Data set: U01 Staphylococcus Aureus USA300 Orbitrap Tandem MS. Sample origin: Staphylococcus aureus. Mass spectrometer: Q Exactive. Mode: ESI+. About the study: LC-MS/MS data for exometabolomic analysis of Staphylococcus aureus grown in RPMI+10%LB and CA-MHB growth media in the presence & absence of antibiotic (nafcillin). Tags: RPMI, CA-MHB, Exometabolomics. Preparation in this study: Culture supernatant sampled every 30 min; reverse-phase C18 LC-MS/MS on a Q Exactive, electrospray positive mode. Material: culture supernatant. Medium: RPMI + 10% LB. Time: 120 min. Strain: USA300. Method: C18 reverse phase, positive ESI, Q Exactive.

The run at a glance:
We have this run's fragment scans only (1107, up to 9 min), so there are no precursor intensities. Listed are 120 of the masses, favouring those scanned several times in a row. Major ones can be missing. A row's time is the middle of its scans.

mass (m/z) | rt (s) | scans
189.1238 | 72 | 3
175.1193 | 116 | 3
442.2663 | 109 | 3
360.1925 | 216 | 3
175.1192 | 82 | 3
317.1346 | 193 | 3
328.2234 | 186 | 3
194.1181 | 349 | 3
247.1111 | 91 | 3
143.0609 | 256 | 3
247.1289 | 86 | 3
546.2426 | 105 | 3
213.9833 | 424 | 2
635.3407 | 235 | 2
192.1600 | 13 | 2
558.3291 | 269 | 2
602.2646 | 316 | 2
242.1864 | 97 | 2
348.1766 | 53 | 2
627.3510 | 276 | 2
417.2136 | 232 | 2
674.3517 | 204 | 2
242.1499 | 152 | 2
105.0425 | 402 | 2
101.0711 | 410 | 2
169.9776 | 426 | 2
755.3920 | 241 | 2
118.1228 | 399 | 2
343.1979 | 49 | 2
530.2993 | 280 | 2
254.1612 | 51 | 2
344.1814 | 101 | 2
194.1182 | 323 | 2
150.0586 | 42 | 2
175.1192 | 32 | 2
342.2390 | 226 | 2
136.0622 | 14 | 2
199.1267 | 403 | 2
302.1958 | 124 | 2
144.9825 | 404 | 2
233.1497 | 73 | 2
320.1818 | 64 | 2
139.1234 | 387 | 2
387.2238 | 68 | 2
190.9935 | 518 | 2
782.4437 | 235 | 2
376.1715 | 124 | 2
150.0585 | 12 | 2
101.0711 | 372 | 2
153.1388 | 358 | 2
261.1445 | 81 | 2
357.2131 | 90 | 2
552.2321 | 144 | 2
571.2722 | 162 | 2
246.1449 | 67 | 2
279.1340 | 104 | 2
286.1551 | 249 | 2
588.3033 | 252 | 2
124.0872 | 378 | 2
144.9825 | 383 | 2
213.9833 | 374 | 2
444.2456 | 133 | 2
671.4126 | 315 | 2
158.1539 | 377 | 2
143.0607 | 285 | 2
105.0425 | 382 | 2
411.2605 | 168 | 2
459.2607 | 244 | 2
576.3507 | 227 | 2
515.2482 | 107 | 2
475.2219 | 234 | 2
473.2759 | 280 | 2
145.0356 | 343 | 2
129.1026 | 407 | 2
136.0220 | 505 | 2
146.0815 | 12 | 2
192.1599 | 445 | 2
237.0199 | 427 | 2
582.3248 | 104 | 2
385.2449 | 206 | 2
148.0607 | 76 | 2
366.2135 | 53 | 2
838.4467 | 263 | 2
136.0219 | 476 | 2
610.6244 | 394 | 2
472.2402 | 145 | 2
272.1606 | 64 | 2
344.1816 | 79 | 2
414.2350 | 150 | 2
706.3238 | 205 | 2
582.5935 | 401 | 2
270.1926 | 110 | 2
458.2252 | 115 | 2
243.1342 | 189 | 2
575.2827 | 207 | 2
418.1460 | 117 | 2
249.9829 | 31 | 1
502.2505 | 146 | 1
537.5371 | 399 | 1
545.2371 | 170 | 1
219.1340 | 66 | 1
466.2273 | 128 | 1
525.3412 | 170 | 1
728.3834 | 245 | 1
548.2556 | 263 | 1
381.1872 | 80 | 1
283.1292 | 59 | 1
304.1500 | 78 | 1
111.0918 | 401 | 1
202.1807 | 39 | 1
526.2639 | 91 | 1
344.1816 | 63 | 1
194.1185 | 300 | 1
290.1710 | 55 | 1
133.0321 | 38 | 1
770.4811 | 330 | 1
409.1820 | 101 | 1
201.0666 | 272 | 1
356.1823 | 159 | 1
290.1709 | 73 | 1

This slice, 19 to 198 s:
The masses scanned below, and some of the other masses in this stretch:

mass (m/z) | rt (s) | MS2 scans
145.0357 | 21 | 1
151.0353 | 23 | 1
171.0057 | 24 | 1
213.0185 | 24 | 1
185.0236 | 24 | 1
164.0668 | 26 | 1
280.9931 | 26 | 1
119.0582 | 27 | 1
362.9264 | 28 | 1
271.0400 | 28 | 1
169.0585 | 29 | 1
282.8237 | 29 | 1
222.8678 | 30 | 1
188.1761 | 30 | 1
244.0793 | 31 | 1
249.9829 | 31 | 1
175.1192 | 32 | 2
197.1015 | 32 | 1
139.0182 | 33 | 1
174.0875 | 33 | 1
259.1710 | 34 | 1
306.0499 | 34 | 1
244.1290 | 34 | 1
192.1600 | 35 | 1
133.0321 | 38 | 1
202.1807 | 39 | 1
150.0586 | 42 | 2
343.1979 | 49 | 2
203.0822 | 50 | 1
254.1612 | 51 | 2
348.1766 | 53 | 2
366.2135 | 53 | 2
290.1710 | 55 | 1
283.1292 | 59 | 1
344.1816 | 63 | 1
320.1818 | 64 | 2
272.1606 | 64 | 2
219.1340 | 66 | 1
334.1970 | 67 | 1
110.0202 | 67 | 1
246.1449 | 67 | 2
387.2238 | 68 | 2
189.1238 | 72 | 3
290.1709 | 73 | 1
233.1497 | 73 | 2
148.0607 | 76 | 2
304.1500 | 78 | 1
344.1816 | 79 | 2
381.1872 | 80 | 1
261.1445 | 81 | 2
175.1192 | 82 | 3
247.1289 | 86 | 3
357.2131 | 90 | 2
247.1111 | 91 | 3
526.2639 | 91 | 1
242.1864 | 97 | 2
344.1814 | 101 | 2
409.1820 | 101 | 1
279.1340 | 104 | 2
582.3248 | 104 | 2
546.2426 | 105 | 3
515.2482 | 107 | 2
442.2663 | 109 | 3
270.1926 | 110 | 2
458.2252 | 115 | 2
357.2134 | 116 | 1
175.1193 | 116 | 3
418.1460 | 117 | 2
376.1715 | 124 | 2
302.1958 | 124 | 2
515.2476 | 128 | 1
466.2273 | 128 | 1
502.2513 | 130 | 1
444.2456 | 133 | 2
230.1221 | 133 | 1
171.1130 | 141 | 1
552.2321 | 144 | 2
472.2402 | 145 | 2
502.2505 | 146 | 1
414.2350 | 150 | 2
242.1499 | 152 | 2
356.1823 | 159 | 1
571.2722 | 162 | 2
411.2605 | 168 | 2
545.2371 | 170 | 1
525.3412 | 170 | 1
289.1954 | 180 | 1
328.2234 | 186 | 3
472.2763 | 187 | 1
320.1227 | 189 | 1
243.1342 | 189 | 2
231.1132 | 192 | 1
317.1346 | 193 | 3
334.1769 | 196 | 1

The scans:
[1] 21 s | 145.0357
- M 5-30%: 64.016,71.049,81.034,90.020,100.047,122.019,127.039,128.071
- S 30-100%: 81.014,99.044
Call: Low-mass fragments fit 99.044 C5H7O2+, 81.034 C5H5O+, 71.049 C4H7O+. No confident formula. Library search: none.

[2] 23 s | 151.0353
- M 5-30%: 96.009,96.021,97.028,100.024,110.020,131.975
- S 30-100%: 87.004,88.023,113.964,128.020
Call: Probably not a sample metabolite as such: magnesium adduct ion, MgC5H7N2O2+.

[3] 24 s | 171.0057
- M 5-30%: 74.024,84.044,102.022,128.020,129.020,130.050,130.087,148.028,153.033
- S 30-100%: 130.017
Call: Low-mass fragments fit 74.024 C2H4NO2+. No confident formula. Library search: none.

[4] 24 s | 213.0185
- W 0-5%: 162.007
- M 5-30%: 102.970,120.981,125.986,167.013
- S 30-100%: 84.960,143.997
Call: Probably not a sample metabolite as such: calcium adduct ion, CaC6H9N2O4+.

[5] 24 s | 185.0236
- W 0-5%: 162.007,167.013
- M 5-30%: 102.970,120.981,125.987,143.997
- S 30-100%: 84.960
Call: Probably not a sample metabolite as such: calcium adduct ion, CaC5H9N2O3+.

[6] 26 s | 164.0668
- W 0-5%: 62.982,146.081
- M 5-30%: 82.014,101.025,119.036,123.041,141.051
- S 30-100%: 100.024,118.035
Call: Probably not a sample metabolite as such: magnesium adduct ion, MgC6H10N3O+.

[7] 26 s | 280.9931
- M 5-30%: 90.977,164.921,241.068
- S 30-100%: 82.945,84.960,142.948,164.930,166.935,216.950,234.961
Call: Likely inorganic or metal-containing ion.

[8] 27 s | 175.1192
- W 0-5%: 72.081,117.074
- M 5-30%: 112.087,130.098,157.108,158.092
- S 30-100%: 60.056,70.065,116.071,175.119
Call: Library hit: Arginine; C6H14N4O2; [M+H]+; N=C(N)NCCCC(N)C(=O)O.
Peak formulas, by exact mass:
- m/z 70.065 C4H8N+ (C2H7N3O2 lost)
- m/z 72.081 C4H10N+ (C2H5N3O2 lost)
- m/z 112.087 C5H10N3+ (CH5NO2 lost)
- m/z 116.071 C5H10NO2+ (CH5N3 lost)
- m/z 130.098 C5H12N3O+ (CH3NO lost)
- m/z 157.108 C6H13N4O+ (H2O lost)
- m/z 158.092 C6H12N3O2+ (NH3 lost)
- m/z 175.119 C6H15N4O2+ precursor

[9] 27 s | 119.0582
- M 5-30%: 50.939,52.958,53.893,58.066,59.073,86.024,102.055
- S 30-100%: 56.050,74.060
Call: Low-mass fragments fit 102.055 C4H8NO2+, 74.060 C3H8NO+, 58.066 C3H8N+, 56.050 C3H6N+. No confident formula. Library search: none.

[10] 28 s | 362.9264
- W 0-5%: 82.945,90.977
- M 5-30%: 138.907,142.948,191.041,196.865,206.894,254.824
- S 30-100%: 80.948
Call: Likely salt cluster ion.

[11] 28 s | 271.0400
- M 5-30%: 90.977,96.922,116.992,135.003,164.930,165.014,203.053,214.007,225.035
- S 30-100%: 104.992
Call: Losses from the precursor: CH2O2 to 225.035, C6H12O6 to 90.977. No confident formula. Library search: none.

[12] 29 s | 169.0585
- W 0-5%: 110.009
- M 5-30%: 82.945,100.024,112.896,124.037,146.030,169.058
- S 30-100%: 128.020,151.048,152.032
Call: Likely Glutamine, NC(=O)CCC(N)C(=O)O (C5H10N2O3, [M+Na]+).
Structure candidates for C5H10N2O3 [M+Na]+, most likely first:
- Glutamine, NC(=O)CCC(N)C(=O)O: 0.88
- none of these: 0.12
Peak formulas, by exact mass:
- m/z 124.037 C4H7NNaO2+ (CH3NO lost)
- m/z 151.048 C5H8N2NaO2+ (H2O lost)
- m/z 152.032 C5H7NNaO3+ (NH3 lost)
- m/z 169.058 C5H10N2NaO3+ precursor

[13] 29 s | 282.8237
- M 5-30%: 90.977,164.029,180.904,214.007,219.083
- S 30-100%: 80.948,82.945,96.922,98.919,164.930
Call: Likely inorganic or metal-containing ion.

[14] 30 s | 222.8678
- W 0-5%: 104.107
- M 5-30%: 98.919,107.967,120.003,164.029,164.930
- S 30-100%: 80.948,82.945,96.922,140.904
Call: Likely inorganic or metal-containing ion.

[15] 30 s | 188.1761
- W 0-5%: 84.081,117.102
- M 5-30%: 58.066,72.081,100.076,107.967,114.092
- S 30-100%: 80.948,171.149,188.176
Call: C9H22N3O+; most likely C9H21N3O as [M+H]+. No structure assigned.

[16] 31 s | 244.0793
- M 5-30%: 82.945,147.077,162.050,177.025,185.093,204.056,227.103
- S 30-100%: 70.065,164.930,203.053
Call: Ion formula probably C8H15NNaO6+. The call may need more than this one scan.
Structure candidates for C8H15NO6 [M+Na]+, most likely first:
- CN(C=O)C1C(O)OC(CO)C(O)C1O: 0.15
- N-acetylglucosamine, CC(=O)NC1C(O)OC(CO)C(O)C1O: 0.05
- N-Acetyl-D-Mannosamine, CC(=O)NC(C=O)C(O)C(O)C(O)CO: 0.03
- none of these: 0.77
Peak formulas, by exact mass:
- m/z 70.065 C4H8N+ (C4H7NaO6 lost)
- m/z 203.053 C6H12NaO6+ (C2H3N lost)

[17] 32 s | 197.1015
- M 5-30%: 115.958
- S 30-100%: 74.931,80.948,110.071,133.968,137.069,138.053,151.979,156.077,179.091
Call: Appears at about the same time as scan 8, and together they fit one molecule, C6H14N4O2, as [M+H]+ there and [M+Na]+ here. That would make the ion C6H14N4NaO2+.

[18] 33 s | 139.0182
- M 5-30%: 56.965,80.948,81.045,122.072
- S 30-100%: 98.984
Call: Likely inorganic or metal-containing ion.

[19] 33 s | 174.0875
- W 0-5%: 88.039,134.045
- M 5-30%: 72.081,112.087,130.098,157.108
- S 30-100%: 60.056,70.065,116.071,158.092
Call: Ion formula probably C6H12N3O3+.
Structure candidates for C6H11N3O3 [M+H]+, most likely first:
- 2-oxoarginine, N=C(N)NCCCC(=O)C(=O)O: 0.30
- none of these: 0.70
Peak formulas, by exact mass:
- m/z 70.065 C4H8N+ (C2H4N2O3 lost)
- m/z 72.081 C4H10N+ (C2H2N2O3 lost)
- m/z 112.087 C5H10N3+ (CH2O3 lost)
- m/z 116.071 C5H10NO2+ (CH2N2O lost)
- m/z 130.098 C5H12N3O+ (CO2 lost)

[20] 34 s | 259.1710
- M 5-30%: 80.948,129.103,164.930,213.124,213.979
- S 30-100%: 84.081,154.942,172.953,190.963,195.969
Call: No confident formula. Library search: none.

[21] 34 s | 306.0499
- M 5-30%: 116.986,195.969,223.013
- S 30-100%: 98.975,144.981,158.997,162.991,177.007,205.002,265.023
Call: Losses from the precursor: C5H7NO3 to 177.007. No confident formula. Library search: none.

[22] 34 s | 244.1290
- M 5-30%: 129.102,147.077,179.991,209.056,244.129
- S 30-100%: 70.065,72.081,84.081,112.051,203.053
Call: Likely Pro-Gln, NC(=O)CCC(NC(=O)C1CCCN1)C(=O)O or a close isomer (C10H17N3O4, [M+H]+).
Peak formulas, by exact mass:
- m/z 70.065 C4H8N+ (C6H10N2O4 lost)
- m/z 72.081 C4H10N+ (C6H8N2O4 lost)
- m/z 84.081 C5H10N+ (C5H8N2O4 lost)
- m/z 112.051 C4H6N3O+ (C6H12O3 lost)
- m/z 129.102 C6H13N2O+ (C4H5NO3 lost)
- m/z 147.077 C5H11N2O3+ (C5H7NO lost)
- m/z 244.129 C10H18N3O4+ precursor

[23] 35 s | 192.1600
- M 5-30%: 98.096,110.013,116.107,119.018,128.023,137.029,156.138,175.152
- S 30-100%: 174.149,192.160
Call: C9H22NO3+; most likely C9H21NO3 as [M+H]+. No structure assigned.
Peak formulas, by exact mass:
- m/z 98.096 C6H12N+
- m/z 116.107 C6H14NO+ (C3H8O2 lost)
- m/z 156.138 C9H18NO+ (2 H2O lost)
- m/z 174.149 C9H20NO2+ (H2O lost)
- m/z 192.160 C9H22NO3+ precursor

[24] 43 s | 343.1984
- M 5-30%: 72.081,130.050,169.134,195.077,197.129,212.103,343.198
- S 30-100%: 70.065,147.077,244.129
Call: Tentatively Val-Pro-Gln, CC(C)C(N)C(=O)N1CCCC1C(=O)NC(CCC(N)=O)C(=O)O or a related isomer (C15H26N4O5, [M+H]+).
Peak formulas, by exact mass:
- m/z 70.065 C4H8N+
- m/z 72.081 C4H10N+
- m/z 130.050 C5H8NO3+
- m/z 147.077 C5H11N2O3+ (C10H16N2O2 lost)
- m/z 169.134 C9H17N2O+ (C6H10N2O4 lost)
- m/z 195.077 C9H11N2O3+ (C6H16N2O2 lost)
- m/z 197.129 C10H17N2O2+ (C5H10N2O3 lost)
- m/z 212.103 C9H14N3O3+ (C6H13NO2 lost)
- m/z 244.129 C10H18N3O4+ (C5H9NO lost)
- m/z 343.198 C15H27N4O5+ precursor

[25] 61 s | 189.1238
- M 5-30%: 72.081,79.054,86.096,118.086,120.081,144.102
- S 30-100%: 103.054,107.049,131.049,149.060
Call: Ion formula probably C8H17N2O3+. This scan alone may not settle the call.

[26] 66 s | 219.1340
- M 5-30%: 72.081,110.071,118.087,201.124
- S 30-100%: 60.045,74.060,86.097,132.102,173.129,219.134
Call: C9H19N2O4+; most likely C9H18N2O4 as [M+H]+. No structure assigned.
Peak formulas, by exact mass:
- m/z 60.045 C2H6NO+ (C7H13NO3 lost)
- m/z 72.081 C4H10N+ (C5H9NO4 lost)
- m/z 74.060 C3H8NO+ (C6H11NO3 lost)
- m/z 86.097 C5H12N+ (C4H7NO4 lost)
- m/z 118.087 C5H12NO2+ (C4H7NO2 lost)
- m/z 132.102 C6H14NO2+ (C3H5NO2 lost)
- m/z 173.129 C8H17N2O2+ (CH2O2 lost)
- m/z 201.124 C9H17N2O3+ (H2O lost)
- m/z 219.134 C9H19N2O4+ precursor

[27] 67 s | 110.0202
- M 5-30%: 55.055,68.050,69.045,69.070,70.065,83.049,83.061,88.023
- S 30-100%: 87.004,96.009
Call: No confident formula. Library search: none.

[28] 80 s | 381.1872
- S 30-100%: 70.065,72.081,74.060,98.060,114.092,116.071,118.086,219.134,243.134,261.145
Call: C15H29N2O9+; most likely C15H28N2O9 as [M+H]+. No structure assigned.
Peak formulas, by exact mass:
- m/z 70.065 C4H8N+
- m/z 72.081 C4H10N+
- m/z 74.060 C3H8NO+
- m/z 98.060 C5H8NO+
- m/z 114.092 C6H12NO+
- m/z 116.071 C5H10NO2+
- m/z 118.086 C5H12NO2+
- m/z 219.134 C9H19N2O4+ (C6H10O5 lost)
- m/z 243.134 C11H19N2O4+ (C4H10O5 lost)
- m/z 261.145 C11H21N2O5+ (C4H8O4 lost)

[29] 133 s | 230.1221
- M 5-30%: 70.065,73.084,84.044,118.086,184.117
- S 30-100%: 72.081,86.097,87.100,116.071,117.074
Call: C10H17N2O4+; most likely C10H16N2O4 as [M+H]+. No structure assigned. Likely class: Carboxylic acids and derivatives. What was isolated is the M+1 isotope of that ion.

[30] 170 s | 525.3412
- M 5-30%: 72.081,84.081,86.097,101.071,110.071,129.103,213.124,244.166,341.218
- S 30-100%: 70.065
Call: C25H45N6O6+; most likely C25H44N6O6 as [M+H]+. No structure assigned. Likely class: Polypeptides. This scan alone may not settle the call.
Structure candidates for C25H44N6O6 [M+H]+, most likely first:
- CCC(C)C(NC(=O)C(C)N)C(=O)N1CCCC1C(=O)N1CCCC1C(=O)NC(CCCCN)C(=O)O (in silico): 0.12
- CC(C)CC(NC(=O)C(C)N)C(=O)N1CCCC1C(=O)N1CCCC1C(=O)NC(CCCCN)C(=O)O (in silico): 0.08
- none of these: 0.80
Peak formulas, by exact mass:
- m/z 70.065 C4H8N+
- m/z 72.081 C4H10N+
- m/z 84.081 C5H10N+
- m/z 86.097 C5H12N+
- m/z 101.071 C4H9N2O+
- m/z 110.071 C5H8N3+
- m/z 129.103 C6H13N2O+
- m/z 213.124 C10H17N2O3+
- m/z 244.166 C11H22N3O3+

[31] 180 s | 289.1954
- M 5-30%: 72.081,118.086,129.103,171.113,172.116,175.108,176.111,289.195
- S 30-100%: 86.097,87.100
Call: C13H26N3O4+; most likely C13H25N3O4 as [M+H]+. No structure assigned. What was isolated is the M+1 isotope of that ion.

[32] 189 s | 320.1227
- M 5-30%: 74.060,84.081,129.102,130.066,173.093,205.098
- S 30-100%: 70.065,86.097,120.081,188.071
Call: Low-mass fragments fit 173.093 C7H13N2O3+, 130.066 C9H8N+, 129.102 C6H13N2O+, 120.081 C8H10N+, 86.097 C5H12N+, 84.081 C5H10N+, 74.060 C3H8NO+, 70.065 C4H8N+. Often a marker: 130.066 (indole methylene), 120.081 (phenylalanine immonium), 86.097 (leucine or isoleucine immonium); isomers are possible. No confident formula. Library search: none.

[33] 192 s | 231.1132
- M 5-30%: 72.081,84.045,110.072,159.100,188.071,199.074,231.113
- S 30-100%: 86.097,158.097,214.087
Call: Composition C13H15N2O2+; not identified further.
Peak formulas, by exact mass:
- m/z 72.081 C4H10N+ (C9H5NO2 lost)
- m/z 84.045 C4H6NO+ (C9H9NO lost)
- m/z 158.097 C11H12N+ (C2H3NO2 lost)
- m/z 188.071 C11H10NO2+ (C2H5N lost)
- m/z 214.087 C13H12NO2+ (NH3 lost)
- m/z 231.113 C13H15N2O2+ precursor

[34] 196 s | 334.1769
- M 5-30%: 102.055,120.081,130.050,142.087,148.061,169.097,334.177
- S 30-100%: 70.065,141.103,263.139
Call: Likely Ala-Pro-Phe, CC(N)C(=O)N1CCCC1C(=O)NC(Cc1ccccc1)C(=O)O or a close isomer (C17H23N3O4, [M+H]+).
Peak formulas, by exact mass:
- m/z 70.065 C4H8N+
- m/z 102.055 C4H8NO2+
- m/z 120.081 C8H10N+
- m/z 130.050 C5H8NO3+
- m/z 141.103 C7H13N2O+ (C10H11NO3 lost)
- m/z 142.087 C7H12NO2+ (C10H12N2O2 lost)
- m/z 148.061 C5H10NO4+ (C12H14N2 lost)
- m/z 169.097 C8H13N2O2+ (C9H11NO2 lost)
- m/z 263.139 C14H19N2O3+ (C3H5NO lost)
- m/z 334.177 C17H24N3O4+ precursor

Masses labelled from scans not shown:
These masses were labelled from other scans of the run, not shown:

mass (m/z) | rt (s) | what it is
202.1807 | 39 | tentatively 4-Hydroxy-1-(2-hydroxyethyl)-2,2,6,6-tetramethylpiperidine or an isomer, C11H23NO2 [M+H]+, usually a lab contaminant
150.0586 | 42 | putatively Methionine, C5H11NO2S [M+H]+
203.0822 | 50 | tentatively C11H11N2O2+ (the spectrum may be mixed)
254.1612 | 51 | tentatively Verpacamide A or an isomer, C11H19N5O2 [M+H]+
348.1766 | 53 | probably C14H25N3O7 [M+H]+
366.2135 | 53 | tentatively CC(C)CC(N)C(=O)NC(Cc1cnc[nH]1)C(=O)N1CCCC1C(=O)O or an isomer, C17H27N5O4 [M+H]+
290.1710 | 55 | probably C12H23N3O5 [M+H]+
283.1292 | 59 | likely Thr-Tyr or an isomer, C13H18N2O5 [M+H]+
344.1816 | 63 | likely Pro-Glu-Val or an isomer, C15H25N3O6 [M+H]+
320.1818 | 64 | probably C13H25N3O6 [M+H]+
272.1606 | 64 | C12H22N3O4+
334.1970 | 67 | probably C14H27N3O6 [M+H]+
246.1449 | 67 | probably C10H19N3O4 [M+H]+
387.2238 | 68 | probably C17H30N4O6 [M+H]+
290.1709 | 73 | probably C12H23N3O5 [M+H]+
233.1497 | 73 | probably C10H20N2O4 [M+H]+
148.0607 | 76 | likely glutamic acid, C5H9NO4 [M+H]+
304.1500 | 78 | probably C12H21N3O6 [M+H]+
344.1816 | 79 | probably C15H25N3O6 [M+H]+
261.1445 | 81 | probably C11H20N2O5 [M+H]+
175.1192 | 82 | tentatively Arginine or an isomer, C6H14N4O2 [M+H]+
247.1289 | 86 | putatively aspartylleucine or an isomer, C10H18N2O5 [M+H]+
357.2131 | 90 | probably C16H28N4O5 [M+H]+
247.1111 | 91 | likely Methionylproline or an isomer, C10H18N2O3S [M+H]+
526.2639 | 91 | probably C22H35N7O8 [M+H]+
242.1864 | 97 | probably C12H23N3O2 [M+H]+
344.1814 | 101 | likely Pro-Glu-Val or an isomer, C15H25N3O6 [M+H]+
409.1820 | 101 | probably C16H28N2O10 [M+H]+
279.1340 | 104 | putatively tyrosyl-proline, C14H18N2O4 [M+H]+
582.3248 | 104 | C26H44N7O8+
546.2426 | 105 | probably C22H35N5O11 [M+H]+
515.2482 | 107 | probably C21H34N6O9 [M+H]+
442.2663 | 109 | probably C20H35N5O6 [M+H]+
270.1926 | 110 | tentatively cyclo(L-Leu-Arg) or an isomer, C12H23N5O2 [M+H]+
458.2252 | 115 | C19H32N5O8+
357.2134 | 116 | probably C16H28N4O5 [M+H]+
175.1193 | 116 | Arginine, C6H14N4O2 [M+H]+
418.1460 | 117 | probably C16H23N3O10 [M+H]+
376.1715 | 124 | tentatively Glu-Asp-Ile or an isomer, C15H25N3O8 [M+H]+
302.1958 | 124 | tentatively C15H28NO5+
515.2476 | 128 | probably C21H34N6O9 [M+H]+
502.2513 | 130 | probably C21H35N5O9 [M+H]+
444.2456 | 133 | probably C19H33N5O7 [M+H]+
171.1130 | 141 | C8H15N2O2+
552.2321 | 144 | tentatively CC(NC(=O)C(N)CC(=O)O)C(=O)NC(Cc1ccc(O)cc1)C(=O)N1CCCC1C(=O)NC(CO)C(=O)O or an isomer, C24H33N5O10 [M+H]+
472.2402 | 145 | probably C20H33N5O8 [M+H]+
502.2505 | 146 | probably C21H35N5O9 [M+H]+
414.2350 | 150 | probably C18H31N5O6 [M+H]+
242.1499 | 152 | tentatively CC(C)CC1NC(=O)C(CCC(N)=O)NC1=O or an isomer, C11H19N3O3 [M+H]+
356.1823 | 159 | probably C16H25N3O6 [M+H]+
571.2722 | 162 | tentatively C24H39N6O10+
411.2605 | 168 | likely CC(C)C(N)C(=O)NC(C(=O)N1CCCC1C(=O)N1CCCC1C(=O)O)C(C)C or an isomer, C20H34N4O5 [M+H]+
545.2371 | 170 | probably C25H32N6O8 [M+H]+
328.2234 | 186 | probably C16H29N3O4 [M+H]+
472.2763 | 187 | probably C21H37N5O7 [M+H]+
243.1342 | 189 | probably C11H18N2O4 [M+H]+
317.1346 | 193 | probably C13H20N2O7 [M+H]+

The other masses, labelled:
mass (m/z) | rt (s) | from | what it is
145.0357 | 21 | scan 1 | unknown
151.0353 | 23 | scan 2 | probably a magnesium adduct ion
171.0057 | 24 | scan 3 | unknown
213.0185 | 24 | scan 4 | probably a calcium adduct ion
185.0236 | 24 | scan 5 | probably a calcium adduct ion
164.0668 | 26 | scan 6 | probably a magnesium adduct ion
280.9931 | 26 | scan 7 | probably an inorganic or metal-containing ion
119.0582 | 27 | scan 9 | unknown
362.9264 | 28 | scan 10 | probably a salt cluster ion
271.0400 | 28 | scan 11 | unknown
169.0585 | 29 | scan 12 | likely Glutamine, C5H10N2O3 [M+Na]+
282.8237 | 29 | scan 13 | probably an inorganic or metal-containing ion
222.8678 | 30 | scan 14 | probably an inorganic or metal-containing ion
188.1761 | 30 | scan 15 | probably C9H21N3O [M+H]+
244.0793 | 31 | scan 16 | tentatively C8H15NNaO6+
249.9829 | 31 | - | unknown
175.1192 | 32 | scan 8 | putatively Arginine, C6H14N4O2 [M+H]+
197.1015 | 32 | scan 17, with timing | probably [M+Na]+ of the molecule that gives 175.1192 (putatively Arginine)
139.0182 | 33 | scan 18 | probably an inorganic or metal-containing ion
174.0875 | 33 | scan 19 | tentatively C6H12N3O3+
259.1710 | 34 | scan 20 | unknown
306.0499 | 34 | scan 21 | unknown
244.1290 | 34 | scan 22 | likely Pro-Gln or an isomer, C10H17N3O4 [M+H]+
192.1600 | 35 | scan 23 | probably C9H21NO3 [M+H]+
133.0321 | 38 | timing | probably [M+H-NH3]+ of the molecule that gives 150.0586 (putatively Methionine)
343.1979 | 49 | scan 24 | tentatively Val-Pro-Gln or an isomer, C15H26N4O5 [M+H]+
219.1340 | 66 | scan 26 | probably C9H18N2O4 [M+H]+
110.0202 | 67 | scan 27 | unknown
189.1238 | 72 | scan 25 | tentatively C8H17N2O3+
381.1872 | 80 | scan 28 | probably C15H28N2O9 [M+H]+
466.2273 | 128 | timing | probably [M+Na]+ of the molecule that gives 444.2456 (C19H33N5O7)
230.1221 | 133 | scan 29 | perhaps an isotope peak of C10H17N2O4+
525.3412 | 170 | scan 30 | probably C25H44N6O6 [M+H]+
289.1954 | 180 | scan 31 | perhaps an isotope peak of C13H26N3O4+
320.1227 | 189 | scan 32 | unknown
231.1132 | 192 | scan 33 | C13H15N2O2+
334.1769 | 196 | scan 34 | likely Ala-Pro-Phe or an isomer, C17H23N3O4 [M+H]+

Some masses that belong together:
- At 32 s, 2 masses probably come from one molecule, putatively Arginine (C6H14N4O2): 175.1192 [M+H]+ and 197.1015 [M+Na]+.
- At 42 s, 2 masses probably come from one molecule, putatively Methionine (C5H11NO2S): 150.0586 [M+H]+ and 133.0321 [M+H-NH3]+.
- At 133 s, 2 masses probably come from one molecule, C19H33N5O7: 444.2456 [M+H]+ and 466.2273 [M+Na]+.